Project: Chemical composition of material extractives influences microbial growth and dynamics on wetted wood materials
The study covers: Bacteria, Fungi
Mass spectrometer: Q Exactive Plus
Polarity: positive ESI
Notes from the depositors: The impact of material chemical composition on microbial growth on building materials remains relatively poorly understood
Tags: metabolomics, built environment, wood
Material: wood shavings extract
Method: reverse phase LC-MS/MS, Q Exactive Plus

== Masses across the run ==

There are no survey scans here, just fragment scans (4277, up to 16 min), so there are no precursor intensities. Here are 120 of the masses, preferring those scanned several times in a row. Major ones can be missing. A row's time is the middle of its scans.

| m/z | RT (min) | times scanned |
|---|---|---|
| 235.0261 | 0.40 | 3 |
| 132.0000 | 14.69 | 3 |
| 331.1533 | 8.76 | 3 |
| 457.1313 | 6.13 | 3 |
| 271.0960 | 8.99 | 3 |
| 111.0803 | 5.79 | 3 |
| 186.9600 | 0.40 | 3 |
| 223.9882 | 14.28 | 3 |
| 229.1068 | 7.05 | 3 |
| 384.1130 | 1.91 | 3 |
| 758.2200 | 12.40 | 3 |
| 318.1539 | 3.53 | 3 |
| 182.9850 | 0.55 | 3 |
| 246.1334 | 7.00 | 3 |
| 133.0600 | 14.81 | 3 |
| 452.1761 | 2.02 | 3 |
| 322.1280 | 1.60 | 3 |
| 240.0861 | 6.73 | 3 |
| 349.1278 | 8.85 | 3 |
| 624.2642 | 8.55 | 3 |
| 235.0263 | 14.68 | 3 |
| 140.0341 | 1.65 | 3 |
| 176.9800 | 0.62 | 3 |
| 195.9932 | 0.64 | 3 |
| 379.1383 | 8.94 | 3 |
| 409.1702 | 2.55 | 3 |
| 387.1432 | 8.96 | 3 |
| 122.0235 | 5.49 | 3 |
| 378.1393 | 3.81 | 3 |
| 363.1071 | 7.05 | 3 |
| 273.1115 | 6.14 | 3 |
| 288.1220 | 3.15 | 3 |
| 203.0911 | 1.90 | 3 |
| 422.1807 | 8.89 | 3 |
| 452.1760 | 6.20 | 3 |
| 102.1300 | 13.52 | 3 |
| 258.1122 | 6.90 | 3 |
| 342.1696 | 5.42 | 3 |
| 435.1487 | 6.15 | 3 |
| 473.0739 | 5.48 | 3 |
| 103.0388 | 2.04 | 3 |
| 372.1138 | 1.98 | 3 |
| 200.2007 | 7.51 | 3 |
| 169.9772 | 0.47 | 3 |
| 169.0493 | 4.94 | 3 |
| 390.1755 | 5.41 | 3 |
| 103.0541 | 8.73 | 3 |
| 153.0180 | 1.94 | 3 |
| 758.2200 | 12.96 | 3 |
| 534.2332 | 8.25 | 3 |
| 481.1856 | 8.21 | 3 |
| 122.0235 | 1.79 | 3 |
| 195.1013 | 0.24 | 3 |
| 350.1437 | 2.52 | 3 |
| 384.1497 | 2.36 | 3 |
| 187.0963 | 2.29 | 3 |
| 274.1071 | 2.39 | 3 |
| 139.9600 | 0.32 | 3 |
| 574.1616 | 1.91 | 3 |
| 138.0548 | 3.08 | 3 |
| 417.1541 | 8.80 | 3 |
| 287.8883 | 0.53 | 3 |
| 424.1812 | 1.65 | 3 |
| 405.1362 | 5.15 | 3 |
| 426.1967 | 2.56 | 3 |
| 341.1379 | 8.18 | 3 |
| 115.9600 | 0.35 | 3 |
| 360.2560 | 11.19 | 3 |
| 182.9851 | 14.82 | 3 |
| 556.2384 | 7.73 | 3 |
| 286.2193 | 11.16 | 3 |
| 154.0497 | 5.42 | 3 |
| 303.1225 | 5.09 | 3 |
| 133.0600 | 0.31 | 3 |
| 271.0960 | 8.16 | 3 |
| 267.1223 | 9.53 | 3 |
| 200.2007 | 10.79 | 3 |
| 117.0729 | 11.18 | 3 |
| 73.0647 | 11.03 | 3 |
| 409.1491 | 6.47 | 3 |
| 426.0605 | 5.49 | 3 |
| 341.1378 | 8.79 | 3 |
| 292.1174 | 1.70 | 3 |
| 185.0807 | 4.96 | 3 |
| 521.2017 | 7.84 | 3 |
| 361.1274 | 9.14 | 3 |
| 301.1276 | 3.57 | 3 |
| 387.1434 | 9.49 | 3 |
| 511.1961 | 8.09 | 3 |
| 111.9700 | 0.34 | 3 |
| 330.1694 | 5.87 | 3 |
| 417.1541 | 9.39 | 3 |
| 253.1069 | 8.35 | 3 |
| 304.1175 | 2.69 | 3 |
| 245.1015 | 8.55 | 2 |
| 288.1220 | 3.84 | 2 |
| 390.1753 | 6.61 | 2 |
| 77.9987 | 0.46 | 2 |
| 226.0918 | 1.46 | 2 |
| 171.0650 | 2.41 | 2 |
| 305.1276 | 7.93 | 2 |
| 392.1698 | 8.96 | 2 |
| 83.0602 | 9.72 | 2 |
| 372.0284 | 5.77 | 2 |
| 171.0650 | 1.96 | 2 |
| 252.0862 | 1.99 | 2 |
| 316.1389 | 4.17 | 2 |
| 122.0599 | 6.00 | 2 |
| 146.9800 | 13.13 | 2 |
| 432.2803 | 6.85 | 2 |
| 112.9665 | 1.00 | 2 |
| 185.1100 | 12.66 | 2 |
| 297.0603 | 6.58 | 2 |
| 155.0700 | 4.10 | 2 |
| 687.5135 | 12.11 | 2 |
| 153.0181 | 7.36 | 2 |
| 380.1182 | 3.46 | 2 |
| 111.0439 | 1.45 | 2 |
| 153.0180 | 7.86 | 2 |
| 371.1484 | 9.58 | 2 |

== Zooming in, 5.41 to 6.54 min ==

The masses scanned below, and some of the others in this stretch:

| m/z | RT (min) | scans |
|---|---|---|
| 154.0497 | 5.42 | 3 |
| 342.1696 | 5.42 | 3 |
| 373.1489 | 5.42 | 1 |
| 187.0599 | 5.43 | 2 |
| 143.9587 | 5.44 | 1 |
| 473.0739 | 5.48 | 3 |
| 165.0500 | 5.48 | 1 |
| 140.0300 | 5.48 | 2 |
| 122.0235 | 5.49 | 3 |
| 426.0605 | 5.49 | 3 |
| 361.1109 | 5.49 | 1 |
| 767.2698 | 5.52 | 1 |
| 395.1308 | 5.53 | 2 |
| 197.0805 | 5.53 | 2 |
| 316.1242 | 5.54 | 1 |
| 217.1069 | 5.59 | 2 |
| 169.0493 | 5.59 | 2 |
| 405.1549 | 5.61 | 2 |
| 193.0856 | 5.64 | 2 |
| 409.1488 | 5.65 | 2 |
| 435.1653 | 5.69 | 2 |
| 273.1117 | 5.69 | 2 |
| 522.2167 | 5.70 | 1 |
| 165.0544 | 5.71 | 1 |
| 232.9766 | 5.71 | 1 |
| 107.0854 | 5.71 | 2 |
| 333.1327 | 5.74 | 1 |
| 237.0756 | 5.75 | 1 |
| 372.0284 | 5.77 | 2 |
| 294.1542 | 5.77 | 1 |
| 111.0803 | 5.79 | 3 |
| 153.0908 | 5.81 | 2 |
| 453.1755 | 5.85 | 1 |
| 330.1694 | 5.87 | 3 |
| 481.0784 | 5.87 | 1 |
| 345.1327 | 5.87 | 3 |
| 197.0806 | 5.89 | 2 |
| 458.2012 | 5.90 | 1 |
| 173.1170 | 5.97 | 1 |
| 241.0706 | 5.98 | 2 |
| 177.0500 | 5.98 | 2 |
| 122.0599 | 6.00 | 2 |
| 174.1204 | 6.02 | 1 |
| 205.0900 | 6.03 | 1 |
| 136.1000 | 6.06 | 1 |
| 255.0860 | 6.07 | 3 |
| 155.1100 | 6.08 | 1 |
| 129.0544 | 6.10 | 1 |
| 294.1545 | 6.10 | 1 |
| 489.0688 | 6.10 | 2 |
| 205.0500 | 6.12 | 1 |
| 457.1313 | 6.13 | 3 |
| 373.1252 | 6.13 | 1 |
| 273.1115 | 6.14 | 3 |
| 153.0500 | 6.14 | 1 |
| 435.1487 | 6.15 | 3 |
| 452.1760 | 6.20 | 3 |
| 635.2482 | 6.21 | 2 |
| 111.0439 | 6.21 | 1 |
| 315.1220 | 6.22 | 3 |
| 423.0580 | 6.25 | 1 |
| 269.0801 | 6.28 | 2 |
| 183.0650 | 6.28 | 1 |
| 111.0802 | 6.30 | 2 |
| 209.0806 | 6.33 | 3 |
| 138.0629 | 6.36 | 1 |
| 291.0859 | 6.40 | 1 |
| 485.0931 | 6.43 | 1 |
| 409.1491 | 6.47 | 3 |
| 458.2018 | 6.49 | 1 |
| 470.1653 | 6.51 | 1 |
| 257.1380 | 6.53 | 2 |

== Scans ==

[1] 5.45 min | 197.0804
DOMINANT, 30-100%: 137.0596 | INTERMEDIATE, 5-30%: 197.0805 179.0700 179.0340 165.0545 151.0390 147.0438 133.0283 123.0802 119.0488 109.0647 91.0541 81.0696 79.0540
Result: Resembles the [M+H]+ spectrum of 1-(2,4-dihydroxy-5-methylphenyl)-2-(4-methylphenoxy)ethanone (Cc1ccc(OCC(=O)c2cc(C)c(O)cc2O)cc1, m/z 273.1121); the precursor differs by -C6H4. (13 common, 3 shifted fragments) So [M+H]+ of C10H12O4. The link is tentative.
Peak formulas, by exact mass:
79.0540 C6H7+ (loss of C4H6O4)
81.0696 C6H9+ (loss of C4H4O4)
91.0541 C7H7+ (loss of C3H6O4)
109.0647 C7H9O+ (loss of C3H4O3)
119.0488 C8H7O+ (loss of C2H6O3)
137.0596 C8H9O2+ (loss of C2H4O2)
147.0438 C9H7O2+
151.0390 C8H7O3+ (loss of C2H6O)
165.0545 C9H9O3+ (loss of CH4O)
179.0700 C10H11O3+ (loss of H2O)
197.0805 precursor

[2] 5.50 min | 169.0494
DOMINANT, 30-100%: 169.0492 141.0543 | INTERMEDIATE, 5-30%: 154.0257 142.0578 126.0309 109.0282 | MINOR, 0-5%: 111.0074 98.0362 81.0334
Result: C8H9O4+; most likely C8H8O4 as [M+H]+. No structure assigned.
Peak formulas, by exact mass:
81.0334 C5H5O+ (loss of C3H4O3)
109.0282 C6H5O2+ (loss of C2H4O2)
126.0309 C6H6O3+•
141.0543 C7H9O3+ (loss of CO)
169.0492 precursor

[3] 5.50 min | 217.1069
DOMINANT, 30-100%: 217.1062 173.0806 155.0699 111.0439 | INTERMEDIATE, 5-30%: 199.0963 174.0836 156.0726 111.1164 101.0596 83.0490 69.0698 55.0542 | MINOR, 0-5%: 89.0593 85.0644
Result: Composition C10H17O5+; not identified further.
Peak formulas, by exact mass:
55.0542 C4H7+ (loss of C6H10O5)
69.0698 C5H9+ (loss of C5H8O5)
83.0490 C5H7O+ (loss of C5H10O4)
89.0593 C4H9O2+ (loss of C6H8O3)
101.0596 C5H9O2+ (loss of C5H8O3)
111.0439 C6H7O2+ (loss of C4H10O3)
111.1164 C8H15+ (loss of C2H2O5)
155.0699 C8H11O3+ (loss of C2H6O2)
173.0806 C8H13O4+ (loss of C2H4O)
199.0963 C10H15O4+ (loss of H2O)
217.1062 precursor

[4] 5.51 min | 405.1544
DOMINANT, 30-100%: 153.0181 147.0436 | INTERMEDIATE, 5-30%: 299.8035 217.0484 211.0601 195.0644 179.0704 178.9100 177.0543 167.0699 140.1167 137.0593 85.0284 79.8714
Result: Ion formula probably C21H25O8+. This ion alone may not settle the call.
Peak formulas, by exact mass:
85.0284 C4H5O2+
137.0593 C8H9O2+
147.0436 C9H7O2+
153.0181 C7H5O4+
167.0699 C9H11O3+
177.0543 C10H9O3+
179.0704 C10H11O3+
195.0644 C10H11O4+
211.0601 C10H11O5+ (loss of C11H14O3)
217.0484 C12H9O4+ (loss of C9H16O4)

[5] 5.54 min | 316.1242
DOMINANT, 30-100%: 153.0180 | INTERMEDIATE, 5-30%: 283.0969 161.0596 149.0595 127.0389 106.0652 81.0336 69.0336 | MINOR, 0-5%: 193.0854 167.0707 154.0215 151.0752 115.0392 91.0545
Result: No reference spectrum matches. Formula: undetermined. Fragments with one fitting formula: 106.0652 C7H8N+, 81.0336 C5H5O+, 69.0336 C4H5O+.

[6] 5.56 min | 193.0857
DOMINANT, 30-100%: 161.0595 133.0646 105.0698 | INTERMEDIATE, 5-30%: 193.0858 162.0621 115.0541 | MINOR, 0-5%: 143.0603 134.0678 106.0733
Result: Composition C11H13O3+; not identified further. Class: Phenols.
Peak formulas, by exact mass:
105.0698 C8H9+ (loss of C3H4O3)
115.0541 C9H7+ (loss of C2H6O3)
133.0646 C9H9O+ (loss of C2H4O2)
161.0595 C10H9O2+ (loss of CH4O)
193.0858 precursor

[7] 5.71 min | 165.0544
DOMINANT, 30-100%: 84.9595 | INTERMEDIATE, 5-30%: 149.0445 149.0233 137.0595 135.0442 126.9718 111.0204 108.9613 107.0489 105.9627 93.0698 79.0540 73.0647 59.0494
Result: Composition C9H9O3+; not identified further. Some main peaks are unassigned, so the spectrum may be mixed.

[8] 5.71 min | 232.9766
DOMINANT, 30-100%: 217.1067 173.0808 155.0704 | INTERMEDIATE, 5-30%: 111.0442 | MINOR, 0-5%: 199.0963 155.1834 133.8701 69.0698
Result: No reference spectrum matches. Formula: undetermined.

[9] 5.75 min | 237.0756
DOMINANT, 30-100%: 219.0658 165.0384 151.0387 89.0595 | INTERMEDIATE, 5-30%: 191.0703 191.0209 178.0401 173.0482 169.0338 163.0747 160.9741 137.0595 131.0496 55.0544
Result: C12H13O5+; most likely C12H12O5 as [M+H]+. No structure assigned.
Peak formulas, by exact mass:
55.0544 C4H7+ (loss of C8H6O5)
89.0595 C4H9O2+ (loss of C8H4O3)
131.0496 C9H7O+ (loss of C3H6O4)
137.0595 C8H9O2+ (loss of C4H4O3)
151.0387 C8H7O3+ (loss of C4H6O2)
163.0747 C10H11O2+ (loss of C2H2O3)
191.0703 C11H11O3+ (loss of CH2O2)
219.0658 C12H11O4+ (loss of H2O)

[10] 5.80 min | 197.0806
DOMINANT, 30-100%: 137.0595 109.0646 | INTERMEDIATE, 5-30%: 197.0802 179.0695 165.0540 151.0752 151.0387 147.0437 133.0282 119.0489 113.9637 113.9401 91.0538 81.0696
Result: Level 3: related to the [M+H]+ ion of 1-(2,4-dihydroxy-5-methylphenyl)-2-(4-methylphenoxy)ethanone, Cc1ccc(OCC(=O)c2cc(C)c(O)cc2O)cc1, with -C6H4 (-76.0313 Da). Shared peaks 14, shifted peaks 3. Formula C10H12O4, [M+H]+. The formula is firmer than the structure.
Peak formulas, by exact mass:
81.0696 C6H9+ (loss of C4H4O4)
91.0538 C7H7+ (loss of C3H6O4)
109.0646 C7H9O+ (loss of C3H4O3)
119.0489 C8H7O+ (loss of C2H6O3)
137.0595 C8H9O2+ (loss of C2H4O2)
147.0437 C9H7O2+
151.0387 C8H7O3+ (loss of C2H6O)
151.0752 C9H11O2+ (loss of CH2O2)
165.0540 C9H9O3+ (loss of CH4O)
179.0695 C10H11O3+ (loss of H2O)
197.0802 precursor

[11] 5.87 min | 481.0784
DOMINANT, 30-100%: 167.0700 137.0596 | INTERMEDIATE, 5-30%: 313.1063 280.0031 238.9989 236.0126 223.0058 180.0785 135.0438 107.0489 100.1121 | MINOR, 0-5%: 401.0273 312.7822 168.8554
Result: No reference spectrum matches. Formula: undetermined. Fragments with one fitting formula: 107.0489 C7H7O+, 100.1121 C6H14N+.

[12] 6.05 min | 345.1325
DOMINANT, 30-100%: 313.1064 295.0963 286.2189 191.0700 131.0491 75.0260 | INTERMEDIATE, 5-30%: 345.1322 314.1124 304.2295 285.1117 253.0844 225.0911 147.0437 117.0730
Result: Ion formula probably C19H21O6+.
Peak formulas, by exact mass:
131.0491 C9H7O+
147.0437 C9H7O2+ (loss of C10H14O4)
191.0700 C11H11O3+ (loss of C8H10O3)
225.0911 C15H13O2+ (loss of C4H8O4)
285.1117 C17H17O4+ (loss of C2H4O2)
295.0963 C18H15O4+
313.1064 C18H17O5+ (loss of CH4O)
345.1322 precursor

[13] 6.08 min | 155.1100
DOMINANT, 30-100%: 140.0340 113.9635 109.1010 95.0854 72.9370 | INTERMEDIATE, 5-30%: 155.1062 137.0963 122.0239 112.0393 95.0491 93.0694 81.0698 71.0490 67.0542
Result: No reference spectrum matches. Formula: undetermined.

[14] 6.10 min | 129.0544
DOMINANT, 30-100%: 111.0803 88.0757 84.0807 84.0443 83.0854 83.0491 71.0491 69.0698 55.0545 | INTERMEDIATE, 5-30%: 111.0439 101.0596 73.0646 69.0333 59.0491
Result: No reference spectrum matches. Formula: undetermined. Neutral losses: CO to 101.0596, CH2O2 to 83.0491, C2H4O2 to 69.0333, C2H2O3 to 55.0545. Fragments with one fitting formula: 111.0439 C6H7O2+, 101.0596 C5H9O2+, 84.0443 C4H6NO+, 83.0491 C5H7O+, 73.0646 C4H9O+, 71.0491 C4H7O+, 69.0698 C5H9+, 69.0333 C4H5O+, 59.0491 C3H7O+, 55.0545 C4H7+.

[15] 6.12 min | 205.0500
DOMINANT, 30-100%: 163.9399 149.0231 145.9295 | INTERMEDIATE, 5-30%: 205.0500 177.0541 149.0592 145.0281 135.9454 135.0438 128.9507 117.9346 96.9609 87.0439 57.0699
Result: Ion formula probably C11H9O4+.
Peak formulas, by exact mass:
135.0438 C8H7O2+ (loss of C3H2O2)
145.0281 C9H5O2+ (loss of C2H4O2)
149.0231 C8H5O3+ (loss of C3H4O)
149.0592 C9H9O2+ (loss of C2O2)
177.0541 C10H9O3+ (loss of CO)
205.0500 precursor

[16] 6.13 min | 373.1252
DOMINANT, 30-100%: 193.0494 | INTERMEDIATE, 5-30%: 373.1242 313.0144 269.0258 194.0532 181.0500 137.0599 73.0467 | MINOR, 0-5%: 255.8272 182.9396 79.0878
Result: Likely siloxane background ion. This scan alone may not settle the call.

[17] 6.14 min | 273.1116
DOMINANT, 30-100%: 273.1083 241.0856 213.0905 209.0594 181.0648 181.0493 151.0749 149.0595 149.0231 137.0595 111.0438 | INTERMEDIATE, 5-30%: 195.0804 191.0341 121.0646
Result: Composition C16H17O4+; not identified further.
Peak formulas, by exact mass:
111.0438 C6H7O2+ (loss of C10H10O2)
121.0646 C8H9O+ (loss of C8H8O3)
137.0595 C8H9O2+ (loss of C8H8O2)
149.0231 C8H5O3+ (loss of C8H12O)
149.0595 C9H9O2+ (loss of C7H8O2)
151.0749 C9H11O2+ (loss of C7H6O2)
181.0493 C9H9O4+ (loss of C7H8)
181.0648 C13H9O+ (loss of C3H8O3)
191.0341 C10H7O4+ (loss of C6H10)
195.0804 C14H11O+ (loss of C2H6O3)
209.0594 C14H9O2+
213.0905 C14H13O2+ (loss of C2H4O2)
241.0856 C15H13O3+ (loss of CH4O)

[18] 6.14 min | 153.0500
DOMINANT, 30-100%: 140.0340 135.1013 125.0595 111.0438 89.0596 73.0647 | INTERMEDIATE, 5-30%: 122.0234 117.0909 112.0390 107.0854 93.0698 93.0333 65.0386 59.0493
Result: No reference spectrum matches. Formula: undetermined. Fragments with one fitting formula: 93.0698 C7H9+, 65.0386 C5H5+.

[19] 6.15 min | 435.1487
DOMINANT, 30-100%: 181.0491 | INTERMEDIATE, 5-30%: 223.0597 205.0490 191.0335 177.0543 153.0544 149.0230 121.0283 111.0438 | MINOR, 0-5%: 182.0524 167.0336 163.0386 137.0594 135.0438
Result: C18H27O12+; most likely C18H26O12 as [M+H]+. No structure assigned.
Structure candidates for C18H26O12 [M+H]+, most likely first:
COC(=O)CC1C(C(=O)OC)=COC(OC2OC(CO)C(O)C(O)C2O)C1=CCO (0.24)
other (0.76)
Peak formulas, by exact mass:
111.0438 C6H7O2+
121.0283 C7H5O2+
135.0438 C8H7O2+
149.0230 C8H5O3+
153.0544 C8H9O3+
177.0543 C10H9O3+
181.0491 C9H9O4+
191.0335 C10H7O4+
205.0490 C11H9O4+
223.0597 C11H11O5+

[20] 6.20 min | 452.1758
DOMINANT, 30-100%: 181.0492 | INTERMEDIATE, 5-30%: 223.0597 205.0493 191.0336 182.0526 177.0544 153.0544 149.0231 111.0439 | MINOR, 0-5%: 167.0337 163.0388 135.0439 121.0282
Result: Comes out with scan 19, and the two masses fit one molecule, C18H26O12, as [M+H]+ there and [M+NH4]+ here. So this ion is probably C18H30NO12+.
Structure candidates for C18H26O12 [M+NH4]+, most likely first:
COC(=O)CC1C(C(=O)OC)=COC(OC2OC(CO)C(O)C(O)C2O)C1=CCO (0.35)
other (0.65)
Peak formulas, by exact mass:
111.0439 C6H7O2+
149.0231 C8H5O3+
153.0544 C8H9O3+
177.0544 C10H9O3+
181.0492 C9H9O4+
191.0336 C10H7O4+
205.0493 C11H9O4+
223.0597 C11H11O5+

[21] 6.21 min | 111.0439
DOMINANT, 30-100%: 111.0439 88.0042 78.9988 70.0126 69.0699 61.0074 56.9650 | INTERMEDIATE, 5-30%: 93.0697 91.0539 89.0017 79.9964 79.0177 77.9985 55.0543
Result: Composition C6H7O2+; not identified further. May be an in-source fragment. Some main peaks are unassigned, so the spectrum may be mixed.

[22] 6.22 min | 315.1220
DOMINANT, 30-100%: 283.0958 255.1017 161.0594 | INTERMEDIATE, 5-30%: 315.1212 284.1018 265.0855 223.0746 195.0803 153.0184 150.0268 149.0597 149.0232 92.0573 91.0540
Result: C18H19O5+; most likely C18H18O5 as [M+H]+. No structure assigned.
Peak formulas, by exact mass:
91.0540 C7H7+
149.0232 C8H5O3+ (loss of C10H14O2)
149.0597 C9H9O2+ (loss of C9H10O3)
153.0184 C7H5O4+ (loss of C11H14O)
161.0594 C10H9O2+ (loss of C8H10O3)
195.0803 C14H11O+ (loss of C4H8O4)
223.0746 C15H11O2+ (loss of C3H8O3)
255.1017 C16H15O3+ (loss of C2H4O2)
265.0855 C17H13O3+
283.0958 C17H15O4+ (loss of CH4O)
315.1212 precursor

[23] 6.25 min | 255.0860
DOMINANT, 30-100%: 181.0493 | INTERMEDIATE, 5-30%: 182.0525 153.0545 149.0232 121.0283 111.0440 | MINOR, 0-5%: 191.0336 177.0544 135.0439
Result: C12H15O6+; most likely C12H14O6 as [M+H]+. No structure assigned.
Peak formulas, by exact mass:
111.0440 C6H7O2+ (loss of C6H8O4)
121.0283 C7H5O2+ (loss of C5H10O4)
149.0232 C8H5O3+ (loss of C4H10O3)
153.0545 C8H9O3+ (loss of C4H6O3)
181.0493 C9H9O4+ (loss of C3H6O2)

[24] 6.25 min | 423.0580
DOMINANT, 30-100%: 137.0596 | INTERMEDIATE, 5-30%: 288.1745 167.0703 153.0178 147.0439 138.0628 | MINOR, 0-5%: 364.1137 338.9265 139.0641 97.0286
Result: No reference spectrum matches. Tentative formulas, best first: C18H16ClN2O8+, score 0.10. Fragments with one fitting formula: 167.0703 C9H11O3+, 137.0596 C8H9O2+.

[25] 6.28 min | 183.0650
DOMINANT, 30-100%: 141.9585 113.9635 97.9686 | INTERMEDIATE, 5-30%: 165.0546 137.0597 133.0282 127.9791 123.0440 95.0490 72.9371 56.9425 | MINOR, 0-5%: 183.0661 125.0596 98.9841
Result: C9H11O4+; most likely C9H10O4 as [M+H]+. No structure assigned. Some main peaks are unassigned, so the spectrum may be mixed.

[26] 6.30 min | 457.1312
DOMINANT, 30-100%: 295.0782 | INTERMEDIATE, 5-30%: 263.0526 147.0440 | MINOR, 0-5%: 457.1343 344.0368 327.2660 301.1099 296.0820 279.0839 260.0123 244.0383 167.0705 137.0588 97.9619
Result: Elutes with scan 19, and together they fit one molecule, C18H26O12, as [M+H]+ there and [M+Na]+ here. That would make the ion C18H26NaO12+.
Structure candidates for C18H26O12 [M+Na]+, most likely first:
COC(=O)CC1C(C(=O)OC)=COC(OC2OC(CO)C(O)C(O)C2O)C1=CCO (0.40)
other (0.60)
Peak formulas, by exact mass:
147.0440 C9H7O2+
263.0526 C11H12NaO6+ (loss of C7H14O6)
295.0782 C12H16NaO7+ (loss of C6H10O5)
457.1343 precursor

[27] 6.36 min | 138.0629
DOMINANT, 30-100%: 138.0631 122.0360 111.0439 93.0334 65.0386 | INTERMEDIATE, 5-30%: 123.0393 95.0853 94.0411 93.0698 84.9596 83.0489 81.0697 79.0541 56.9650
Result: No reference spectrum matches. Formula: undetermined.

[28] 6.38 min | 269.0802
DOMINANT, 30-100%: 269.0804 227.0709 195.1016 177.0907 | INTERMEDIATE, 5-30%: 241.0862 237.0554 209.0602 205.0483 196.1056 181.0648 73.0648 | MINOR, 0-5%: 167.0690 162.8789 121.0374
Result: Composition C16H13O4+; not identified further.

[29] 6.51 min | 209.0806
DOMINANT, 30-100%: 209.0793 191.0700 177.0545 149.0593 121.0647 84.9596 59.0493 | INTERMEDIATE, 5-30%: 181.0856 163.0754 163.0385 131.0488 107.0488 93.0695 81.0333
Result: Composition C11H13O4+; not identified further.
Structure candidates for C11H12O4 [M+H]+, most likely first:
Sinapaldehyde, COc1cc(C=CC=O)cc(OC)c1O (0.19)
Methyl ferulate, COC(=O)C=Cc1ccc(O)c(OC)c1 (0.06)
other (0.75)
Peak formulas, by exact mass:
59.0493 C3H7O+ (loss of C8H6O3)
81.0333 C5H5O+ (loss of C6H8O3)
93.0695 C7H9+ (loss of C4H4O4)
107.0488 C7H7O+ (loss of C4H6O3)
121.0647 C8H9O+ (loss of C3H4O3)
131.0488 C9H7O+ (loss of C2H6O3)
149.0593 C9H9O2+ (loss of C2H4O2)
163.0385 C9H7O3+ (loss of C2H6O)
163.0754 C10H11O2+ (loss of CH2O2)
177.0545 C10H9O3+ (loss of CH4O)
181.0856 C10H13O3+ (loss of CO)
191.0700 C11H11O3+ (loss of H2O)
209.0793 precursor

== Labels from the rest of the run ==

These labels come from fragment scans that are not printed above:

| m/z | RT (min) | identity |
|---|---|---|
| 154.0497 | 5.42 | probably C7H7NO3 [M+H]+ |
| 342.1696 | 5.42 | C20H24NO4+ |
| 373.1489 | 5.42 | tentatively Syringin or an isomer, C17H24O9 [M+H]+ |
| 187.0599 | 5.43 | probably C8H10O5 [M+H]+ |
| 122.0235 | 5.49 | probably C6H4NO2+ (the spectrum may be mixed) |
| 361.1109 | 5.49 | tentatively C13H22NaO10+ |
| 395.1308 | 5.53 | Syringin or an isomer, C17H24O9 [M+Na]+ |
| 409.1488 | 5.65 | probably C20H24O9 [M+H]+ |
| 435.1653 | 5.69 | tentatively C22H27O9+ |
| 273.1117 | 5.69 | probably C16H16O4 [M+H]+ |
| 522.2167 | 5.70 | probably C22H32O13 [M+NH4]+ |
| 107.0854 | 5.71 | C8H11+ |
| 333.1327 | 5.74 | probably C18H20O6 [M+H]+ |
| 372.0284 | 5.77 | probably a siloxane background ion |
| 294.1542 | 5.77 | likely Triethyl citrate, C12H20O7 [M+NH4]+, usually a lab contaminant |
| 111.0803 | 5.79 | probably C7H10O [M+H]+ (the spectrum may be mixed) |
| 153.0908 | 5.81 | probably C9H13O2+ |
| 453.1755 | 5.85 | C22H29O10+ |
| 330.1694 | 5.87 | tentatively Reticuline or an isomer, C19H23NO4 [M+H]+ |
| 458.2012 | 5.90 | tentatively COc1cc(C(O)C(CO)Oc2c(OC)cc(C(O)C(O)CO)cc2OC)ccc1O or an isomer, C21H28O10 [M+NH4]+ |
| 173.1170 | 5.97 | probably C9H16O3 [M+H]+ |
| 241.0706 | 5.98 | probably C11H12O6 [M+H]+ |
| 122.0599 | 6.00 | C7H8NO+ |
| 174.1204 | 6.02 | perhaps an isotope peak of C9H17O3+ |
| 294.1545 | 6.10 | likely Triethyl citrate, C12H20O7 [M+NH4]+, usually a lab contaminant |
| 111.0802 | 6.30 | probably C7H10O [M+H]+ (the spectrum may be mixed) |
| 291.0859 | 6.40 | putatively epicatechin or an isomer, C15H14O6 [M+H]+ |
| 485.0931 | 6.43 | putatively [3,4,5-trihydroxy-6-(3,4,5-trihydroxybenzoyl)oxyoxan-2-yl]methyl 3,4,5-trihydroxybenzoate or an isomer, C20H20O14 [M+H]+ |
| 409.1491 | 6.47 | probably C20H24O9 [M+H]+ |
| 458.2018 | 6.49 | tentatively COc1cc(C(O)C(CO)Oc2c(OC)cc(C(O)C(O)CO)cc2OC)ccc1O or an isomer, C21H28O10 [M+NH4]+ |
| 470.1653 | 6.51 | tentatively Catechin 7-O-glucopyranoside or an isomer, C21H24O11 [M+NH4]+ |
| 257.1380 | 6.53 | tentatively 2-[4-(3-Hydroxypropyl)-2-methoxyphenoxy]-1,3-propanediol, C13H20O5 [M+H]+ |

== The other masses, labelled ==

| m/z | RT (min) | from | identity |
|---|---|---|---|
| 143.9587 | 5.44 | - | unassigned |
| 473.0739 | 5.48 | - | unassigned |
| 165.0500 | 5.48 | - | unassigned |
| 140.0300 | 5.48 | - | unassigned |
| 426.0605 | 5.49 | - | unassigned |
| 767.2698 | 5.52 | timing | probably [2M+Na]+ of the molecule that gives 395.1308 (Syringin or an isomer) |
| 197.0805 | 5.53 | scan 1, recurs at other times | probably C10H12O4 [M+H]+ (perhaps background, or a peak's tail) |
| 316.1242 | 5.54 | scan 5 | unassigned |
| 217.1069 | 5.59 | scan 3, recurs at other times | C10H17O5+ (perhaps background, or a peak's tail) |
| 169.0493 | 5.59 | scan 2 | probably C8H8O4 [M+H]+ |
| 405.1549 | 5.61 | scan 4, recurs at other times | tentatively C21H25O8+ (perhaps background, or a peak's tail) |
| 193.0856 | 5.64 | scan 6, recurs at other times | C11H13O3+ (perhaps background, or a peak's tail) |
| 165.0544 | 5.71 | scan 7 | probably C9H9O3+ (the spectrum may be mixed) |
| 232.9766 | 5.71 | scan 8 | unassigned |
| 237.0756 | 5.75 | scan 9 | probably C12H12O5 [M+H]+ |
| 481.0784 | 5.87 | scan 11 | unassigned |
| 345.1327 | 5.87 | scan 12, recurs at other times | tentatively C19H21O6+ (perhaps background, or a peak's tail) |
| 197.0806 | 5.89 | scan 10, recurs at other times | probably C10H12O4 [M+H]+ (perhaps background, or a peak's tail) |
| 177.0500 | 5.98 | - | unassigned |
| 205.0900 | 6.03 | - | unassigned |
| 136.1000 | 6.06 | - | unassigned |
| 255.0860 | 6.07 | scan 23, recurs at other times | probably C12H14O6 [M+H]+ (perhaps background, or a peak's tail) |
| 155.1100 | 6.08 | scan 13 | unassigned |
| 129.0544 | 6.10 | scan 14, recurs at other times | unassigned (perhaps background, or a peak's tail) |
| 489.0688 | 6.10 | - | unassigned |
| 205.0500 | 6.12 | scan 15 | tentatively C11H9O4+ |
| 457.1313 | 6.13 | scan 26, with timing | probably [M+Na]+ of the molecule that gives 435.1487 (C18H26O12) |
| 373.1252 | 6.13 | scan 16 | probably a siloxane background ion |
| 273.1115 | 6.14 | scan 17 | C16H17O4+ |
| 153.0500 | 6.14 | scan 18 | unassigned |
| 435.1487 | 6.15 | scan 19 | probably C18H26O12 [M+H]+ |
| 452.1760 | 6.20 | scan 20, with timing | probably [M+NH4]+ of the molecule that gives 435.1487 (C18H26O12) |
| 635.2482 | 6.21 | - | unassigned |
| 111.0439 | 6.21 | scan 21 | probably C6H7O2+ (the spectrum may be mixed) |
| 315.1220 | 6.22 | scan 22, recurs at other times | probably C18H18O5 [M+H]+ (perhaps background, or a peak's tail) |
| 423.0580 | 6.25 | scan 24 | unassigned |
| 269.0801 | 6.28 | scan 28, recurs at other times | probably C16H13O4+ (perhaps background, or a peak's tail) |
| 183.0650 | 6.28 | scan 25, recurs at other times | probably C9H10O4 [M+H]+ (the spectrum may be mixed) (perhaps background, or a peak's tail) |
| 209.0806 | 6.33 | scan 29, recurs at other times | C11H13O4+ (perhaps background, or a peak's tail) |
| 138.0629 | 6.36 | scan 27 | unassigned |

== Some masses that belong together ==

- At 5.53 min, 2 masses probably come from one molecule, Syringin or an isomer (C17H24O9): 395.1308 [M+Na]+ and 767.2698 [2M+Na]+.
- At 6.15 min, 3 masses probably come from one molecule, C18H26O12: 435.1487 [M+H]+, 457.1313 [M+Na]+ and 452.1760 [M+NH4]+.